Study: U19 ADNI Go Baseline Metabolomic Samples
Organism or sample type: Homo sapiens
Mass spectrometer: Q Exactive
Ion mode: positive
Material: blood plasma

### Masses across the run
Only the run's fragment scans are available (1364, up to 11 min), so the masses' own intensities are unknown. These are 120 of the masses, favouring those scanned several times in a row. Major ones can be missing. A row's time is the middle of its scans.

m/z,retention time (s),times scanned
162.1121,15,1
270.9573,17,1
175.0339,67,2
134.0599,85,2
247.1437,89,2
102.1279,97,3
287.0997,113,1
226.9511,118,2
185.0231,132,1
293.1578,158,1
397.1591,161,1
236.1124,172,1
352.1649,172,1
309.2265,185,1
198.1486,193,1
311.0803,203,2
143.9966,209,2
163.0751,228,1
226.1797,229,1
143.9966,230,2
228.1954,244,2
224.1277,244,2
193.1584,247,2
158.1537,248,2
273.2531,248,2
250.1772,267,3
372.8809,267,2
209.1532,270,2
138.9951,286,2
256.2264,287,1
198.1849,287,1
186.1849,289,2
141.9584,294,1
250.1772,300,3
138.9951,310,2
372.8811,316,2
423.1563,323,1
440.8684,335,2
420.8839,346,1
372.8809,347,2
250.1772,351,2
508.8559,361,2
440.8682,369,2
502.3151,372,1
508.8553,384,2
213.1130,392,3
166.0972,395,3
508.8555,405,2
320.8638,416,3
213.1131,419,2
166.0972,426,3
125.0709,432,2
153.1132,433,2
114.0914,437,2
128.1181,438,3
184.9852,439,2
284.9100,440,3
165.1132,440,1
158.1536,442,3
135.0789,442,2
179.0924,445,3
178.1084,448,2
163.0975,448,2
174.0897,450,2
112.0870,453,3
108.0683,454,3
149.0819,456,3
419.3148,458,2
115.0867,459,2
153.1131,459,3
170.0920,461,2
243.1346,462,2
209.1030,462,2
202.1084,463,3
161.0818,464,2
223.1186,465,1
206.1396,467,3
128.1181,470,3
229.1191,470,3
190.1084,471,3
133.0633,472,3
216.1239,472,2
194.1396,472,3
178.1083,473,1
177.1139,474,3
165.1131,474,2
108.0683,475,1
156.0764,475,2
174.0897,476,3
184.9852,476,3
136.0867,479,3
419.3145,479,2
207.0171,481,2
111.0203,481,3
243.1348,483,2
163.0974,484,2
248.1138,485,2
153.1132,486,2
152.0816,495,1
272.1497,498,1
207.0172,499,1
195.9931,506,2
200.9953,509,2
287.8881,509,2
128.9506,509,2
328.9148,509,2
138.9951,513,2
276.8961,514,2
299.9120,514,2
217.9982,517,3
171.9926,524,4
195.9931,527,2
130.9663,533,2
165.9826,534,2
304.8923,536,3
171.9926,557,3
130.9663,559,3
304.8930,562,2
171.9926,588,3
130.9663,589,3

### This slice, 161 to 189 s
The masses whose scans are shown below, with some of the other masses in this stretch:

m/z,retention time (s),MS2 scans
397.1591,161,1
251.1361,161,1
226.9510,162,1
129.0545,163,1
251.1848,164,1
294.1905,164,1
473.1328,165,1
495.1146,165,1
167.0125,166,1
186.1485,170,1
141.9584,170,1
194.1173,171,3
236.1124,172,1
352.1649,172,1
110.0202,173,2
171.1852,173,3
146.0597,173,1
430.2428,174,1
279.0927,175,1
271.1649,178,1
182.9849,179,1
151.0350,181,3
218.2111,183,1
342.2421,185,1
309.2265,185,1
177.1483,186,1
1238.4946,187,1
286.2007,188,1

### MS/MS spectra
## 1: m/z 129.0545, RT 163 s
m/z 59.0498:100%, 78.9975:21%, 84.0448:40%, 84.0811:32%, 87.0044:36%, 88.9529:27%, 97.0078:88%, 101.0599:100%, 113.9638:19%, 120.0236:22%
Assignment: Precursor loses CO to 101.0599. Small ions: 101.0599 C5H9O2+, 84.0448 C4H6NO+. Possible markers: 84.0448 (glutamate or glutamine fragment). Formula: undetermined. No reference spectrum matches.

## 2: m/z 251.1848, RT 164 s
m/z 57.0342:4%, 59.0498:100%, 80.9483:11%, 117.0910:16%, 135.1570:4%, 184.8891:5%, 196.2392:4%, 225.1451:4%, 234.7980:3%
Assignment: [M+H]+ of C12H26O5; best candidate, uncertain: Tetrapropylene glycol, CC(O)COC(C)COC(C)COC(C)CO. Estimated probability 0.51.
Structure candidates for C12H26O5 [M+H]+, most likely first: Tetrapropylene glycol, CC(O)COC(C)COC(C)COC(C)CO (0.51); CC(O)COC(C)COCC(C)OCC(C)O (0.05); 1-[2-[2-(2-hydroxypropoxy)propoxy]propoxy]propan-2-ol, CC(O)COCC(C)OCC(C)OCC(C)O (0.05); CC(O)COCC(C)OC(C)COCC(C)O (0.05); not listed (0.34)
Peaks: 57.0342 C3H5O+; 59.0498 C3H7O+; 117.0910 C6H13O2+

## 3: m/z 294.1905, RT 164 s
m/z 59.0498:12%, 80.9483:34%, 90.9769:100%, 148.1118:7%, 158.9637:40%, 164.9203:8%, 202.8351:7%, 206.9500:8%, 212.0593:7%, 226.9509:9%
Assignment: Reads as inorganic or metal-containing ion. Estimated probability 0.80.

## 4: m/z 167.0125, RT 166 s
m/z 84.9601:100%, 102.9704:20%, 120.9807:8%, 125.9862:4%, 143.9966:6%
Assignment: Reads as inorganic or metal-containing ion. Estimated probability 0.80.

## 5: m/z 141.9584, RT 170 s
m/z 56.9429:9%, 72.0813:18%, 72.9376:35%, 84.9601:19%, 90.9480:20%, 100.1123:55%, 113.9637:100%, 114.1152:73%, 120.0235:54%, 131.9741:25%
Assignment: Reads as inorganic or metal-containing ion. Estimated probability 0.80.

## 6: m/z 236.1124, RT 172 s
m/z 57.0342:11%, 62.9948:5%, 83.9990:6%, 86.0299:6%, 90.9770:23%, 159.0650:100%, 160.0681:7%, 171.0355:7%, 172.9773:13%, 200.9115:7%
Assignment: [M+NH4]+ of C9H14O6, probably triacetin, CC(=O)OCC(COC(C)=O)OC(C)=O. Estimated probability 0.88.
Structure candidates for C9H14O6 [M+NH4]+, most likely first: triacetin, CC(=O)OCC(COC(C)=O)OC(C)=O (0.88); not listed (0.12)
Peaks: 57.0342 C3H5O+; 159.0650 C7H11O4+

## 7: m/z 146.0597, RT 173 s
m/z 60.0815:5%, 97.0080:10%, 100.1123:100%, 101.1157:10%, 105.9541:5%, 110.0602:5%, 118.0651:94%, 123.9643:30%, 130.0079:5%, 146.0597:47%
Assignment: The ion is C9H8NO+.

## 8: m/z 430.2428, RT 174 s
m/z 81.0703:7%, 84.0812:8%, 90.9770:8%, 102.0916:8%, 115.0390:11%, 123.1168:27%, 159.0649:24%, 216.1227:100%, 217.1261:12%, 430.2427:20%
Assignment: [M+H]+ of C21H35NO8, probably COC(=O)CCC(=O)OCCN1C(C)(C)CC(OC(=O)CCC(=O)OC)CC1(C)C. Estimated probability 0.78.
Structure candidates for C21H35NO8 [M+H]+, most likely first: COC(=O)CCC(=O)OCCN1C(C)(C)CC(OC(=O)CCC(=O)OC)CC1(C)C (0.78); not listed (0.22)
Peaks: 81.0703 C6H9+; 84.0812 C5H10N+ tetrahydropyridinium (piperidine type); 102.0916 C5H12NO+; 115.0390 C5H7O3+ (*C(=O)CCC(=O)OC); 123.1168 C9H15+; 159.0649 C7H11O4+ (*CCOC(=O)CCC(=O)OC); 216.1227 C10H18NO4+; 430.2427 C21H36NO8+ precursor

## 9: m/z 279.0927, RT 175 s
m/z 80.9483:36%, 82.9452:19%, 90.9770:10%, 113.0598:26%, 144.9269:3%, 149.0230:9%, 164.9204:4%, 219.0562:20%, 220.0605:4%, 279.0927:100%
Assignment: The ion is C18H16OP+. This scan alone may not settle the call. Some main peaks are unassigned, so the spectrum may be mixed.

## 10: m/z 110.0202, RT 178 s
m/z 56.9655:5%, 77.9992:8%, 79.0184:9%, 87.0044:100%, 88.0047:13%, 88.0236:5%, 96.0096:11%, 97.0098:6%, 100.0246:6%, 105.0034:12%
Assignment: Reads as inorganic or metal-containing ion. Estimated probability 0.91.

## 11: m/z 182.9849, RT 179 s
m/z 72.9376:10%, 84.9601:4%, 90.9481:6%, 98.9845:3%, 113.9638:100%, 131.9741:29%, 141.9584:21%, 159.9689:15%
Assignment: Reads as inorganic or metal-containing ion. Estimated probability 0.80.

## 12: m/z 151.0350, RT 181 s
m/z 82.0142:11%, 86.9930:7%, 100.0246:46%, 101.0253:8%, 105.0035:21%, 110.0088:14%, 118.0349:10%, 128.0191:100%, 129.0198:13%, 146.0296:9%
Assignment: Likely magnesium adduct ion: MgC5H7N2O2+. Estimated probability 0.79.

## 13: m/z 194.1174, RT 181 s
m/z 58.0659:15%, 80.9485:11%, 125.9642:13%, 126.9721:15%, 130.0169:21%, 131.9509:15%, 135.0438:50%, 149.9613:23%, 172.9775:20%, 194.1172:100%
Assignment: The ion is C11H16NO2+. This scan alone may not settle the call.

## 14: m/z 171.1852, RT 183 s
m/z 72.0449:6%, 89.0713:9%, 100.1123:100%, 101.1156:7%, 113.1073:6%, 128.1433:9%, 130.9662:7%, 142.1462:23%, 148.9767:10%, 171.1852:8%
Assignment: Likely formula C10H22N2 ([M+H]+, ion C10H23N2+). Estimated probability 0.89.
Structure candidates for C10H22N2 [M+H]+, most likely first: N,N,N',N'-tetraethylethene-1,2-diamine, CCN(C=CN(CC)CC)CC (0.17); not listed (0.83)
Peaks: 100.1123 C6H14N+; 113.1073 C6H13N2+; 128.1433 C8H18N+; 171.1852 C10H23N2+ precursor

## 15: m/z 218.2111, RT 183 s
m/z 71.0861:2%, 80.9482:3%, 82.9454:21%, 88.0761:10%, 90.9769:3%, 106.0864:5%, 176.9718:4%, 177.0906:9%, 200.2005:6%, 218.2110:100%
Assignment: The ion is C12H28NO2+.

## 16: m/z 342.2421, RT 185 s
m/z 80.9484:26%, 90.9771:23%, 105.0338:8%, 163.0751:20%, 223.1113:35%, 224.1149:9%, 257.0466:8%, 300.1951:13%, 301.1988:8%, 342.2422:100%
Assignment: The ion is C22H32NO2+.

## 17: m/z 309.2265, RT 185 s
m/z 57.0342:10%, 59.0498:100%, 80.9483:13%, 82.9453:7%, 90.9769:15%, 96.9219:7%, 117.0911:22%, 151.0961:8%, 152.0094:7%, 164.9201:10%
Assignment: [M+H]+ of C15H32O6; best candidate, uncertain: PPG (5), CC(O)COC(C)COC(C)COC(C)COC(C)CO. Estimated probability 0.63.
Structure candidates for C15H32O6 [M+H]+, most likely first: PPG (5), CC(O)COC(C)COC(C)COC(C)COC(C)CO (0.63); CC(O)COCC(C)OC(C)COCC(C)OC(C)CO (0.05); not listed (0.32)
Peaks: 57.0342 C3H5O+; 59.0498 C3H7O+; 117.0911 C6H13O2+; 151.0961 C6H15O4+

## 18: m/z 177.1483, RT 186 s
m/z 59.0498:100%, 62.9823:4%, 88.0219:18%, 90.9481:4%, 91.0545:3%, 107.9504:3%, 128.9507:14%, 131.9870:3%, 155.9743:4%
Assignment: Tentative composition C9H21O3+. Estimated probability 0.85.
Peaks: 59.0498 C3H7O+

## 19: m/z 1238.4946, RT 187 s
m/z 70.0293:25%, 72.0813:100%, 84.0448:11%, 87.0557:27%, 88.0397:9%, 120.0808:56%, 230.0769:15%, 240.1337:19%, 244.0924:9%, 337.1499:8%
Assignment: Small ions: 120.0808 C8H10N+, 88.0397 C3H6NO2+, 87.0557 C3H7N2O+, 84.0448 C4H6NO+. Possible markers: 120.0808 (phenylalanine immonium). Formula: undetermined. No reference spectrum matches.

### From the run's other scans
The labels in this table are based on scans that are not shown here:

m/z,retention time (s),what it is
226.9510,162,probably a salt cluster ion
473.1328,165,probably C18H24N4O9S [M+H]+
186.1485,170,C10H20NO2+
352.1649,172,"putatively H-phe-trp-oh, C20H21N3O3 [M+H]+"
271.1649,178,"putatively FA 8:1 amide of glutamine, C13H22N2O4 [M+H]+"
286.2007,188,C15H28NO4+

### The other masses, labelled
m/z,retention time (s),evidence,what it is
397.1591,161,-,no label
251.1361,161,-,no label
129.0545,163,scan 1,no label
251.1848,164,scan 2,"tentatively Tetrapropylene glycol, C12H26O5 [M+H]+, usually a lab contaminant"
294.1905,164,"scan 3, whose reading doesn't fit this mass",no label
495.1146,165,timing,probably [M+Na]+ of the molecule that gives 473.1328 (C18H24N4O9S)
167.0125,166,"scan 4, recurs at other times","probably an inorganic or metal-containing ion (perhaps background, or a peak's tail)"
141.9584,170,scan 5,probably an inorganic or metal-containing ion
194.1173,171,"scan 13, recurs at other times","probably C11H16NO2+ (perhaps background, or a peak's tail)"
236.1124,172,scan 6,"likely triacetin, C9H14O6 [M+NH4]+"
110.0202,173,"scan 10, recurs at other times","probably an inorganic or metal-containing ion (perhaps background, or a peak's tail)"
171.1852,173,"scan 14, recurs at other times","probably C10H22N2 [M+H]+ (perhaps background, or a peak's tail)"
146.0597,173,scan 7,probably C9H8NO+
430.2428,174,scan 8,"likely COC(=O)CCC(=O)OCCN1C(C)(C)CC(OC(=O)CCC(=O)OC)CC1(C)C, C21H35NO8 [M+H]+, usually a lab contaminant"
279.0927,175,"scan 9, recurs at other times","probably C18H16OP+ (the spectrum may be mixed) (perhaps background, or a peak's tail)"
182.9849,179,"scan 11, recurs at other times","probably an inorganic or metal-containing ion (perhaps background, or a peak's tail)"
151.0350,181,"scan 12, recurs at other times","probably a magnesium adduct ion (perhaps background, or a peak's tail)"
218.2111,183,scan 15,probably C12H28NO2+
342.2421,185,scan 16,probably C22H32NO2+
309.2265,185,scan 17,"tentatively PPG (5), C15H32O6 [M+H]+, usually a lab contaminant"
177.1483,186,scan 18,tentatively C9H21O3+
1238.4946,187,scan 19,no label

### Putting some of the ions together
- At 165 s, 2 masses probably come from one molecule, C18H24N4O9S: 473.1328 [M+H]+ and 495.1146 [M+Na]+.